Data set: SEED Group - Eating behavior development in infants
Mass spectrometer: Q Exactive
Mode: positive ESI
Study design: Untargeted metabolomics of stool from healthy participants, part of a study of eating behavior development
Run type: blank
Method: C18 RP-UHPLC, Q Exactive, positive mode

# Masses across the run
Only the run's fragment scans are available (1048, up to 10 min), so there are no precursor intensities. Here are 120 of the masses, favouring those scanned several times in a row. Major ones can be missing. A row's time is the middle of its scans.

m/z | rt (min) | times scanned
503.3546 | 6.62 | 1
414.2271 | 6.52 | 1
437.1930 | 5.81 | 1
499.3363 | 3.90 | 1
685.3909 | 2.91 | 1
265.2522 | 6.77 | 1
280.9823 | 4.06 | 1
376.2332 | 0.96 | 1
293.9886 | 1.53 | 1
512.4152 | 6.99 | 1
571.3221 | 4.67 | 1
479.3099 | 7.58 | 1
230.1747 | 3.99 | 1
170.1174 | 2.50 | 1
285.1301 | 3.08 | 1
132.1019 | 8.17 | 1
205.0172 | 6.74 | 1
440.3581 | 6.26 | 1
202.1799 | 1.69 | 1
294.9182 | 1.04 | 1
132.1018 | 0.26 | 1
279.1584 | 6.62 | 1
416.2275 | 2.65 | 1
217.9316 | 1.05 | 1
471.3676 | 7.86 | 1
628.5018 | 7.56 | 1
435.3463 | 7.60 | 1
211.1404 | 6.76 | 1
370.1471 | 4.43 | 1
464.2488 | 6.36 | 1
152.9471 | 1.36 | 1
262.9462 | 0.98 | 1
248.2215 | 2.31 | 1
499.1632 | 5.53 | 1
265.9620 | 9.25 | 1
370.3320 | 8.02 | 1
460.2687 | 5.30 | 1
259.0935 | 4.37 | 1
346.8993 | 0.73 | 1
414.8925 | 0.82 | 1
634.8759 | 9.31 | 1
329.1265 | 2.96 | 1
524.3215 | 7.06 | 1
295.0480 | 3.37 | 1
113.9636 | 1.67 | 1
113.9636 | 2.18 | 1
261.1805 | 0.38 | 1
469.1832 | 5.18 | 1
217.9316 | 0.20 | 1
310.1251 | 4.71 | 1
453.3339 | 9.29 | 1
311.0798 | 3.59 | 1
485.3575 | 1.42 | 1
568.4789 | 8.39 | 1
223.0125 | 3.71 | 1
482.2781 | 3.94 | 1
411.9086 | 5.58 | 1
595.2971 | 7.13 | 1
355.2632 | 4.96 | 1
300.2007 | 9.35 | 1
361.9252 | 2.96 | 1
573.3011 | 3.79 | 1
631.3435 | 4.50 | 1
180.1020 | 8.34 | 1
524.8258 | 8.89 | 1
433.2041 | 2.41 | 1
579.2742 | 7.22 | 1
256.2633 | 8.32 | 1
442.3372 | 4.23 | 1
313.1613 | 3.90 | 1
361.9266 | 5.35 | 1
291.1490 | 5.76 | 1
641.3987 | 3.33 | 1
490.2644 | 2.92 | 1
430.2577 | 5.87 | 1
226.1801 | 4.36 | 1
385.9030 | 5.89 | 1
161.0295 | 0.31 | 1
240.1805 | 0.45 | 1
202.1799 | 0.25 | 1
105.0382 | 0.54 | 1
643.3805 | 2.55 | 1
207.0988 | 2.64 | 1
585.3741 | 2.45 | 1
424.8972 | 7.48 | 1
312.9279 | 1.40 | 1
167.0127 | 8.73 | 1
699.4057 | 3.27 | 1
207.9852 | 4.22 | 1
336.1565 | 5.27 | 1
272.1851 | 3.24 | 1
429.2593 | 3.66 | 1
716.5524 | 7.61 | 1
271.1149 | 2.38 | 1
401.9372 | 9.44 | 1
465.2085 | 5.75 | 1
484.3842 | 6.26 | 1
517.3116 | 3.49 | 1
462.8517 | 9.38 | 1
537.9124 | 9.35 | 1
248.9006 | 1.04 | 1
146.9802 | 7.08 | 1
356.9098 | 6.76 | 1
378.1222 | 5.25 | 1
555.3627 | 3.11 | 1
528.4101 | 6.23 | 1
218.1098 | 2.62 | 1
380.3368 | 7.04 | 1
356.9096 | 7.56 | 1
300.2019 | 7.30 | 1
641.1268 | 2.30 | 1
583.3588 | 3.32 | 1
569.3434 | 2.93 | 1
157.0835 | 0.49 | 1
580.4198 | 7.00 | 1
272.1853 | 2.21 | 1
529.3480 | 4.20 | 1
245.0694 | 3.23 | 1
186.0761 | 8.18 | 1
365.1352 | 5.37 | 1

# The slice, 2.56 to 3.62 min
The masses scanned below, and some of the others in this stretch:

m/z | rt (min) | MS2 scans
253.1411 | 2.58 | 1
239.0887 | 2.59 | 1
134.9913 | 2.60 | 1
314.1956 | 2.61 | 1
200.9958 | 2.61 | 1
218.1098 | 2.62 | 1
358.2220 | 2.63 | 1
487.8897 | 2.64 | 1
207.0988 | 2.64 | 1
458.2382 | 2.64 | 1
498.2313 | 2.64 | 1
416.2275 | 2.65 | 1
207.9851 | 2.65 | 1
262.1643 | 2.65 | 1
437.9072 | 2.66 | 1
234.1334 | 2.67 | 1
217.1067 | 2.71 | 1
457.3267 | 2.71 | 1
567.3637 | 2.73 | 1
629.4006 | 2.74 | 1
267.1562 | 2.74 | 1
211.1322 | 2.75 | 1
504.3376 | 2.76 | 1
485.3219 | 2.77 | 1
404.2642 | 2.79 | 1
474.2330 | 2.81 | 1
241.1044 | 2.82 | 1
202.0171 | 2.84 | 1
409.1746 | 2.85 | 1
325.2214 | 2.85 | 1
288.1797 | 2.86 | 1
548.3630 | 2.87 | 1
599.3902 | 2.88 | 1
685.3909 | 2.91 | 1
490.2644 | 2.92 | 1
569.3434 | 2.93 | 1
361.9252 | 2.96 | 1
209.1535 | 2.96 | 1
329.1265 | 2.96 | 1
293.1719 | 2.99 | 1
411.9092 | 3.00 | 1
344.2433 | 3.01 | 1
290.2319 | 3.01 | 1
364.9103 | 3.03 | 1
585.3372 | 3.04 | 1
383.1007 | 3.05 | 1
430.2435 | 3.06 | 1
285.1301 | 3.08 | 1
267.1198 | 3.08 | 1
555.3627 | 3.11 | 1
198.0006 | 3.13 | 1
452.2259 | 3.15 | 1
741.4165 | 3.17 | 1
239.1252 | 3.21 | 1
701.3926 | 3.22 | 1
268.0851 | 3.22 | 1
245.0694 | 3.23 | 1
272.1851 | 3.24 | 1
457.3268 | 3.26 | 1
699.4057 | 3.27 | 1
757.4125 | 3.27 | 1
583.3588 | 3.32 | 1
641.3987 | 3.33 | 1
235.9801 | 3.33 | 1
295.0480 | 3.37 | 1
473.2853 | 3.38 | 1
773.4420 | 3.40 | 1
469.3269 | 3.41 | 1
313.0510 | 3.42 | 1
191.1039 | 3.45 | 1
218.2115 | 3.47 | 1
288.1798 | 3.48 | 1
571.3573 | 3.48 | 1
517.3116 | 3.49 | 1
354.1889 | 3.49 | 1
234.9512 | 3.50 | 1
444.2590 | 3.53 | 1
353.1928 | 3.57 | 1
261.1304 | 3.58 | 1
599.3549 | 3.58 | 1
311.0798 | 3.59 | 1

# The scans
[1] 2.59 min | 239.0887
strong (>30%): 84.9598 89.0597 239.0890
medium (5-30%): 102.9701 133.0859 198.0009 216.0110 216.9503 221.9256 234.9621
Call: Fragments with one fitting formula: 133.0859 C6H13O3+, 89.0597 C4H9O2+. Possible markers: 133.0859 (polyethylene glycol unit), 89.0597 (polyethylene glycol unit).

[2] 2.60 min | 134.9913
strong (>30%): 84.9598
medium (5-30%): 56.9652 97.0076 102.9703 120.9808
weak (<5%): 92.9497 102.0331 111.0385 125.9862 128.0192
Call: Likely inorganic or metal-containing ion. Confidence 0.80.

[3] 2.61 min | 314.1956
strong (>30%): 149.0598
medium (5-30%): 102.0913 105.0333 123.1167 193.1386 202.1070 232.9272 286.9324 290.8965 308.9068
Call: Best ion formula, uncertain: C16H28NO5+. Confidence 0.58.
Peak formulas, by exact mass:
  202.1070 C9H16NO4+
  149.0598 C9H9O2+
  123.1167 C9H15+
  105.0333 C7H5O+
  102.0913 C5H12NO+

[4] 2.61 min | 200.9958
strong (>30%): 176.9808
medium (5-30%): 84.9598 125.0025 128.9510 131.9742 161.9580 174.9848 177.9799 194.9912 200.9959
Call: Likely inorganic or metal-containing ion. Confidence 0.80.

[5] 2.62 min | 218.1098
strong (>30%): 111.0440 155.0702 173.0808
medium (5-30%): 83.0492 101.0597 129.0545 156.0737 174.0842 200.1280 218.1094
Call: Tentatively Lactone G (AA-DEG), O=C1CCCCC(=O)OCCOCCO1 (C10H16O5, [M+H]+). What was isolated is the M+1 isotope of that ion. Confidence 0.56.

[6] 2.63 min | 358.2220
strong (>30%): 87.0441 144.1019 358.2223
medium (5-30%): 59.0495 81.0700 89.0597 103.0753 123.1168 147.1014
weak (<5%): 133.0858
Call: Composition C18H32NO6+; not identified further. Confidence 0.91.
Peak formulas, by exact mass:
  358.2223 precursor
  147.1014 C7H15O3+
  144.1019 C7H14NO2+
  133.0858 C6H13O3+
  123.1168 C9H15+
  103.0753 C5H11O2+
  89.0597 C4H9O2+
  87.0441 C4H7O2+
  81.0700 C6H9+
  59.0495 C3H7O+

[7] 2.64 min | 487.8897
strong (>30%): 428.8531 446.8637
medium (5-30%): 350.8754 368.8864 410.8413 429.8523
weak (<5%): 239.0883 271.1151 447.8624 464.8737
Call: Likely inorganic or metal-containing ion. Confidence 0.80.

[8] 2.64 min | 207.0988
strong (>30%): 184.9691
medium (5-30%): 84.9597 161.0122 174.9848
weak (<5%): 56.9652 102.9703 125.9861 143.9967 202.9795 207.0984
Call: Best ion formula, uncertain: C10H16NaO3+. This ion alone may not settle the call. Some main peaks are unassigned, so the spectrum may be mixed.

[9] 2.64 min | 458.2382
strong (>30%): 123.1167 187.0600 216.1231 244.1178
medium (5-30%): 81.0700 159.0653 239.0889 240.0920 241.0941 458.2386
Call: Ranked ion formulas (unconfirmed): C22H36NO9+, score 0.75. If C22H36NO9+: fragment formulas: 244.1178 C11H18NO5+, 216.1231 C10H18NO4+, 187.0600 C8H11O5+, 159.0653 C7H11O4+, 123.1167 C9H15+, 81.0700 C6H9+.

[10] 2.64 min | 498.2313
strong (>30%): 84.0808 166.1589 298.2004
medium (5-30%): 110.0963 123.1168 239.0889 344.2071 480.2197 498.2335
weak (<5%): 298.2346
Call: Precursor loses H2O to 480.2197. Ranked ion formulas (unconfirmed): C22H37NNaO10+, score 0.72; C19H36N3O12+, score 0.09. The first would be C22H37NO10 as [M+Na]+. If C22H37NNaO10+: assigned product ions: 480.2197 C22H35NNaO9+, 344.2071 C17H30NO6+, 239.0889 C10H16NaO5+, 166.1589 C11H20N+, 123.1168 C9H15+, 110.0963 C7H12N+, 84.0808 C5H10N+.

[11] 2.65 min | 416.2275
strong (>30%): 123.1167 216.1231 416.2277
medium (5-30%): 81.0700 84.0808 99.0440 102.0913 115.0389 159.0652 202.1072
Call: Ion C20H34NO8+, likely [M+H]+ of C20H33NO8; structure open. Confidence 0.95.
Peak formulas, by exact mass:
  416.2277 precursor
  216.1231 C10H18NO4+
  202.1072 C9H16NO4+
  159.0652 C7H11O4+
  123.1167 C9H15+
  115.0389 C5H7O3+
  102.0913 C5H12NO+
  99.0440 C5H7O2+
  84.0808 C5H10N+
  81.0700 C6H9+

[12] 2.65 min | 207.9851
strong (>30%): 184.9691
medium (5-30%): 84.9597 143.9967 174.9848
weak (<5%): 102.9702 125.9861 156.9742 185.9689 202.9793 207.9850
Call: Likely inorganic or metal-containing ion. Confidence 0.80.

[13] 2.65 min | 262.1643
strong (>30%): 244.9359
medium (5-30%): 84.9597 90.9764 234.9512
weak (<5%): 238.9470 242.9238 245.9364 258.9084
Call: Best ion formula, uncertain: C12H24NO5+. A better scan would help confirm this. Some main peaks are unassigned, so the spectrum may be mixed.

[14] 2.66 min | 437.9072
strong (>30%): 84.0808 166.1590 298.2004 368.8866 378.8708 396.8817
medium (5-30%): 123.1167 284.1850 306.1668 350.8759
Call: Likely inorganic or metal-containing ion. A better scan would help confirm this. Confidence 0.77.

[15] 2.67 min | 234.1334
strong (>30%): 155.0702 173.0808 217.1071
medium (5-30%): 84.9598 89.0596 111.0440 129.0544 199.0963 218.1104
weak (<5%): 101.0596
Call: Composition C10H20NO5+; not identified further. Confidence 1.00.
Peak formulas, by exact mass:
  217.1071 C10H17O5+ (NH3 lost)
  199.0963 C10H15O4+ (H2O + NH3 lost)
  173.0808 C8H13O4+ (C2H7NO lost)
  155.0702 C8H11O3+
  129.0544 C6H9O3+
  111.0440 C6H7O2+
  89.0596 C4H9O2+

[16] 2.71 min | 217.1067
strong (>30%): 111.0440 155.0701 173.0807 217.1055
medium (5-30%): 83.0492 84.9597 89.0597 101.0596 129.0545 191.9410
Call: Composition C10H17O5+; not identified further. Confidence 0.99.
Peak formulas, by exact mass:
  217.1055 precursor
  173.0807 C8H13O4+ (C2H4O lost)
  155.0701 C8H11O3+ (C2H6O2 lost)
  129.0545 C6H9O3+ (C4H8O2 lost)
  111.0440 C6H7O2+
  101.0596 C5H9O2+
  89.0597 C4H9O2+
  83.0492 C5H7O+

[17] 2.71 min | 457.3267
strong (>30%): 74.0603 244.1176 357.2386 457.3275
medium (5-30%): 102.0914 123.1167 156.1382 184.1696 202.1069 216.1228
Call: Ion C24H45N2O6+, likely [M+H]+ of C24H44N2O6; structure open. Confidence 0.99. Class: Piperidines.
Peak formulas, by exact mass:
  457.3275 precursor
  357.2386 C18H33N2O5+
  244.1176 C11H18NO5+
  216.1228 C10H18NO4+
  202.1069 C9H16NO4+
  184.1696 C11H22NO+
  156.1382 C9H18NO+
  123.1167 C9H15+
  102.0914 C5H12NO+
  74.0603 C3H8NO+
Structure candidates for C24H44N2O6 [M+H]+, most likely first:
  CC1(C)CC(O)CC(C)(C)N1OC(=O)CCCCC(=O)ON1C(C)(C)CC(O)CC1(C)C (11%)
  CCON1C(C)(C)CC(OC(=O)CCC(=O)OC2CC(C)(C)N(O)C(C)(C)C2)CC1(C)C (8%)
  CC1(C)CC(OC(=O)CCC(=O)OCCN2C(C)(C)CC(O)CC2(C)C)CC(C)(C)N1O (in silico) (6%)
  CCC(CC(=O)OC1CC(C)(C)N(O)C(C)(C)C1)C(=O)OC1CC(C)(C)N(O)C(C)(C)C1 (6%)
  other (69%)

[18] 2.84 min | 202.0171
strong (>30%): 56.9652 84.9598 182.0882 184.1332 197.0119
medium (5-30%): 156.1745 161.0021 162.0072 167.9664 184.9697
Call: Not annotated.

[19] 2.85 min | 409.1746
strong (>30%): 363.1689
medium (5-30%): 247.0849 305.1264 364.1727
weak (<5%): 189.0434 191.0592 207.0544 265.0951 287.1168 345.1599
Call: Precursor loses CH2O2 to 363.1689.

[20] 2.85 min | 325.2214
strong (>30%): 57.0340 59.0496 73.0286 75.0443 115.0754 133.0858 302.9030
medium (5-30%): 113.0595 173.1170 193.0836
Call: Ion C15H33O7+, likely [M+H]+ of C15H32O7; structure open. Confidence 0.92.
Peak formulas, by exact mass:
  173.1170 C9H17O3+
  133.0858 C6H13O3+
  115.0754 C6H11O2+
  113.0595 C6H9O2+
  75.0443 C3H7O2+
  73.0286 C3H5O2+
  59.0496 C3H7O+
  57.0340 C3H5O+
Structure candidates for C15H32O7 [M+H]+, most likely first:
  CC(O)COCC(COCC(C)OCC(C)O)OCC(C)O (12%)
  CC(O)COC(C)COCC(O)COC(C)COC(C)CO (5%)
  other (83%)

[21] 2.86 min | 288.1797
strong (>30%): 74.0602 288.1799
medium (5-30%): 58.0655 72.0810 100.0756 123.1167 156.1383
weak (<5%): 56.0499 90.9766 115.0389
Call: Ion C14H26NO5+, likely [M+H]+ of C14H25NO5; structure open. Confidence 0.99.
Peak formulas, by exact mass:
  288.1799 precursor
  156.1383 C9H18NO+
  123.1167 C9H15+
  100.0756 C5H10NO+
  74.0602 C3H8NO+
  72.0810 C4H10N+
  58.0655 C3H8N+
Structure candidates for C14H25NO5 [M+H]+, most likely first:
  COC(=O)CCC(=O)OC1CC(C)(C)N(O)C(C)(C)C1 (16%)
  CC1(C)CC(OC(=O)CCCC(=O)O)CC(C)(C)N1O (in silico) (11%)
  CC(CC(=O)O)C(=O)OC1CC(C)(C)N(O)C(C)(C)C1 (4%)
  other (69%)

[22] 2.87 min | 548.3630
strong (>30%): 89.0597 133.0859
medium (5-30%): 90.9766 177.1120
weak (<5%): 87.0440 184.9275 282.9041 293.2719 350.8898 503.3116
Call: Ion C24H54NO12+, likely [M+NH4]+ of C24H50O12; structure open. Confidence 0.93.
Peak formulas, by exact mass:
  177.1120 C8H17O4+
  133.0859 C6H13O3+
  89.0597 C4H9O2+
  87.0440 C4H7O2+
Structure candidates for C24H50O12 [M+NH4]+, most likely first:
  CCOCCOCCOCCOCCOCCOCCOCCOCCOCCOCCOCCO (in silico) (13%)
  other (87%)

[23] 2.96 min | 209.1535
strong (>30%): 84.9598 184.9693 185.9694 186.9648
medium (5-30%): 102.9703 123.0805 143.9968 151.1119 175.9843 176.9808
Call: Composition C13H21O2+; not identified further. A better scan would help confirm this. Some main peaks are unassigned, so the spectrum may be mixed.

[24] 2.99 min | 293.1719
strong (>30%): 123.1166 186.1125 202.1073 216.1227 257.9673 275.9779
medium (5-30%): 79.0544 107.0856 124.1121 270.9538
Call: Fragments with one fitting formula: 124.1121 C8H14N+, 123.1166 C9H15+, 107.0856 C8H11+, 79.0544 C6H7+.

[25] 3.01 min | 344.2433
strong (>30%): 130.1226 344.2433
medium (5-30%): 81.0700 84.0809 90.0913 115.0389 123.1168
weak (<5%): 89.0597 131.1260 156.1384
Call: Ion C18H34NO5+, likely [M+H]+ of C18H33NO5; structure open. Confidence 0.93.
Peak formulas, by exact mass:
  344.2433 precursor
  156.1384 C9H18NO+
  130.1226 C7H16NO+
  123.1168 C9H15+
  115.0389 C5H7O3+
  90.0913 C4H12NO+
  84.0809 C5H10N+
  81.0700 C6H9+

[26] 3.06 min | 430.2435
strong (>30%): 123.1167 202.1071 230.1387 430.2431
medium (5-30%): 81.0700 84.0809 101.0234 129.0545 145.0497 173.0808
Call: Ion C21H36NO8+, likely [M+H]+ of C21H35NO8; structure open. Confidence 0.92.
Peak formulas, by exact mass:
  430.2431 precursor
  230.1387 C11H20NO4+
  202.1071 C9H16NO4+
  173.0808 C8H13O4+
  145.0497 C6H9O4+
  129.0545 C6H9O3+
  123.1167 C9H15+
  101.0234 C4H5O3+
  84.0809 C5H10N+
  81.0700 C6H9+
Structure candidates for C21H35NO8 [M+H]+, most likely first:
  CCOC(=O)CCC(=O)OCCN1C(C)(C)CC(OC(=O)CCC(=O)O)CC1(C)C (in silico) (20%)
  other (80%)

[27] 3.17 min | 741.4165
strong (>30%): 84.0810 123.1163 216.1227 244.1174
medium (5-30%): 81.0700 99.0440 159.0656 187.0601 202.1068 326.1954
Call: Fragments with one fitting formula: 123.1163 C9H15+, 84.0810 C5H10N+, 81.0700 C6H9+. Possible markers: 84.0810 (lysine or pipecolate immonium). Ranked ion formulas (unconfirmed): C37H61N2O13+, score 0.11.

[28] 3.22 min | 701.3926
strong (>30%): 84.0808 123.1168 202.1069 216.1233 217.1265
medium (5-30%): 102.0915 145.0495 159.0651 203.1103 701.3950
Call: Fragments with one fitting formula: 123.1168 C9H15+, 102.0915 C5H12NO+, 84.0808 C5H10N+. Possible markers: 84.0808 (lysine or pipecolate immonium).

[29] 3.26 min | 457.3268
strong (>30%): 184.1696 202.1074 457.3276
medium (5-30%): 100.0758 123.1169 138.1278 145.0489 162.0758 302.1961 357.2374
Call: Ion C24H45N2O6+, likely [M+H]+ of C24H44N2O6; structure open. Confidence 0.97.
Peak formulas, by exact mass:
  457.3276 precursor
  357.2374 C18H33N2O5+
  302.1961 C15H28NO5+
  202.1074 C9H16NO4+
  184.1696 C11H22NO+
  162.0758 C6H12NO4+
  145.0489 C6H9O4+
  138.1278 C9H16N+
  123.1169 C9H15+
  100.0758 C5H10NO+
Structure candidates for C24H44N2O6 [M+H]+, most likely first:
  CCON1C(C)(C)CC(OC(=O)CCC(=O)OC2CC(C)(C)N(O)C(C)(C)C2)CC1(C)C (19%)
  CC1(C)CC(O)CC(C)(C)N1OC(=O)CCCCC(=O)ON1C(C)(C)CC(O)CC1(C)C (12%)
  CC1(C)CC(OC(=O)CCCCC(=O)OC2CC(C)(C)N(O)C(C)(C)C2)CC(C)(C)N1O (6%)
  CC1(C)CCCC(OC(=O)CCC(=O)OC2CC(C)(C)N(O)C(C)(C)C2)CC(C)(C)N1O (3%)
  other (60%)

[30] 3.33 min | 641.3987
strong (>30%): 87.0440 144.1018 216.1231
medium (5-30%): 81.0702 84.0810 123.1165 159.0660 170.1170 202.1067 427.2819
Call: Fragments with one fitting formula: 123.1165 C9H15+, 87.0440 C4H7O2+, 84.0810 C5H10N+, 81.0702 C6H9+. Possible markers: 84.0810 (lysine or pipecolate immonium). Ranked ion formulas (unconfirmed): C31H58N2NaO10+, score 0.27.

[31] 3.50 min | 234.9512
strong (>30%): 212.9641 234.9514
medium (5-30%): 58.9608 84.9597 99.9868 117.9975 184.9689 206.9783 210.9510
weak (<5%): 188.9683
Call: Likely inorganic or metal-containing ion. Confidence 0.80.

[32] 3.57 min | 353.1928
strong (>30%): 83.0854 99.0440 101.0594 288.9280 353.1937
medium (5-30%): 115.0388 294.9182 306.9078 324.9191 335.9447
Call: Fragments with one fitting formula: 115.0388 C5H7O3+, 83.0854 C6H11+.

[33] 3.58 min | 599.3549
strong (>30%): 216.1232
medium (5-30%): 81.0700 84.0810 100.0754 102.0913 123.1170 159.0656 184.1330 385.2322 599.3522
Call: Fragments with one fitting formula: 123.1170 C9H15+, 102.0913 C5H12NO+, 84.0810 C5H10N+, 81.0700 C6H9+. Ranked ion formulas (unconfirmed): C30H51N2O10+, score 0.20.

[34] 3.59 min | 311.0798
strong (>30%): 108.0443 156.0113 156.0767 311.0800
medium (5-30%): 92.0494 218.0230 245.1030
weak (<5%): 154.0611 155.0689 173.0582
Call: Level 2: Sulfadimethoxine | C12H14N4O4S | [M+H]+ | COc1cc(NS(=O)(=O)c2ccc(N)cc2)nc(OC)n1 Could also be Sulfadoxine (COc1ncnc(NS(=O)(=O)c2ccc(N)cc2)c1OC).
Peak formulas, by exact mass:
  311.0800 precursor
  245.1030 C12H13N4O2+ (H2O2S lost)
  218.0230 C6H8N3O4S+ (C6H7N lost)
  156.0767 C6H10N3O2+
  156.0113 C6H6NO2S+
  154.0611 C6H8N3O2+
  108.0443 C6H6NO+
  92.0494 C6H6N+

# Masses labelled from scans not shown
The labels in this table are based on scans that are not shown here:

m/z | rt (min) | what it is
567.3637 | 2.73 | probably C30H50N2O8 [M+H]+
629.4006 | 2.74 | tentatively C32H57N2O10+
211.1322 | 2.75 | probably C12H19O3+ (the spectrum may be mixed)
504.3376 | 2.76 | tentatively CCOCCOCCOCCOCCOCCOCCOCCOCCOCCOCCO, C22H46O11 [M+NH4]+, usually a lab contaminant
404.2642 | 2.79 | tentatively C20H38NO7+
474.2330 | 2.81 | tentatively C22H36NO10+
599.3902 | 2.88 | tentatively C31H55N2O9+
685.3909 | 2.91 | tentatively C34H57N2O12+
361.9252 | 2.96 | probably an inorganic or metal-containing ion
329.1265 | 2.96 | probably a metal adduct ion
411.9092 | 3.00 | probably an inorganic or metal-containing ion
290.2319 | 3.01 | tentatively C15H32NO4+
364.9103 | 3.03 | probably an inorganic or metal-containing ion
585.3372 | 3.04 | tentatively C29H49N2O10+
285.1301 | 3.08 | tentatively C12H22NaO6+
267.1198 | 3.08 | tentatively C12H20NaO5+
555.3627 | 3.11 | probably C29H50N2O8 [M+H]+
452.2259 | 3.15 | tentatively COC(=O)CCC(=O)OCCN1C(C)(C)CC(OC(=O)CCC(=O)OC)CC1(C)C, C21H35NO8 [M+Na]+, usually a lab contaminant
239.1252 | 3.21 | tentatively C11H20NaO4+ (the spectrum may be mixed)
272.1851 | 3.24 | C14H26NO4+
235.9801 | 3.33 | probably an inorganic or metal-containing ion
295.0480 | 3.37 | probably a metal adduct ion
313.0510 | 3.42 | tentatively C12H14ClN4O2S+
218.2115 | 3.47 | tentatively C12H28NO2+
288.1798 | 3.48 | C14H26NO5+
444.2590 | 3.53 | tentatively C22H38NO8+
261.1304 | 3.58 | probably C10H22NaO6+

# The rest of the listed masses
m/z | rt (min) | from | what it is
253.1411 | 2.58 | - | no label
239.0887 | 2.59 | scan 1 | no label
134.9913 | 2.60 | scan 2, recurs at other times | probably an inorganic or metal-containing ion (perhaps background, or a peak's tail)
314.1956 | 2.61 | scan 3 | tentatively C16H28NO5+
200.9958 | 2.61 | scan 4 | probably an inorganic or metal-containing ion
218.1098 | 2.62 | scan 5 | perhaps an isotope peak of C10H17O5+
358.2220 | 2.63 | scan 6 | C18H32NO6+
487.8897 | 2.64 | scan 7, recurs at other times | probably an inorganic or metal-containing ion (perhaps background, or a peak's tail)
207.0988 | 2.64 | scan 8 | tentatively C10H16NaO3+ (the spectrum may be mixed)
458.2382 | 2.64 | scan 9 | no label
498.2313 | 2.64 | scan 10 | no label
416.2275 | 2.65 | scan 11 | probably C20H33NO8 [M+H]+
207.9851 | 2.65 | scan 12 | probably an inorganic or metal-containing ion
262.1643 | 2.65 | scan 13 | tentatively C12H24NO5+ (the spectrum may be mixed)
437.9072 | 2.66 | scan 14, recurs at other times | probably an inorganic or metal-containing ion (perhaps background, or a peak's tail)
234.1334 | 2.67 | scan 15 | C10H20NO5+
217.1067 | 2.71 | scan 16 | C10H17O5+
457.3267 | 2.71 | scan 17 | probably C24H44N2O6 [M+H]+
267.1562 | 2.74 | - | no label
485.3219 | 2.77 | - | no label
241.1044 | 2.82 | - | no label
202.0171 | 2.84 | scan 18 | no label
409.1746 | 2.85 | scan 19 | no label
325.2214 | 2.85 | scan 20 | probably C15H32O7 [M+H]+
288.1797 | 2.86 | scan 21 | probably C14H25NO5 [M+H]+
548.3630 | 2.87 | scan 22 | probably C24H50O12 [M+NH4]+
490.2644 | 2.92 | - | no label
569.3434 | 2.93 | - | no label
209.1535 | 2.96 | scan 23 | probably C13H21O2+ (the spectrum may be mixed)
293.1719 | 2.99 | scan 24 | no label
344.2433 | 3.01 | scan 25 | probably C18H33NO5 [M+H]+
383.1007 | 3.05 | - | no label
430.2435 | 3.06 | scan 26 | probably C21H35NO8 [M+H]+
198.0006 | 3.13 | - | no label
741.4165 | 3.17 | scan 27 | no label
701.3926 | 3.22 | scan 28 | no label
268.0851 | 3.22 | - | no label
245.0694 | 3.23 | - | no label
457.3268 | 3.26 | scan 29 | probably C24H44N2O6 [M+H]+
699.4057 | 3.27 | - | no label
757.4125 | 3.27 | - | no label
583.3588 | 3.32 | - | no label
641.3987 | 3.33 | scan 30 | no label
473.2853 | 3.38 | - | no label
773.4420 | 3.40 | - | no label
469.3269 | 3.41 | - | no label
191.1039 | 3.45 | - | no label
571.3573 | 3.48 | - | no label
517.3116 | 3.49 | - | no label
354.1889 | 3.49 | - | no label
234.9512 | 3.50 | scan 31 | probably an inorganic or metal-containing ion
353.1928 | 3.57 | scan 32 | no label
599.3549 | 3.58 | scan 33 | no label
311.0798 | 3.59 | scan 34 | putatively Sulfadimethoxine or an isomer, C12H14N4O4S [M+H]+, often an added standard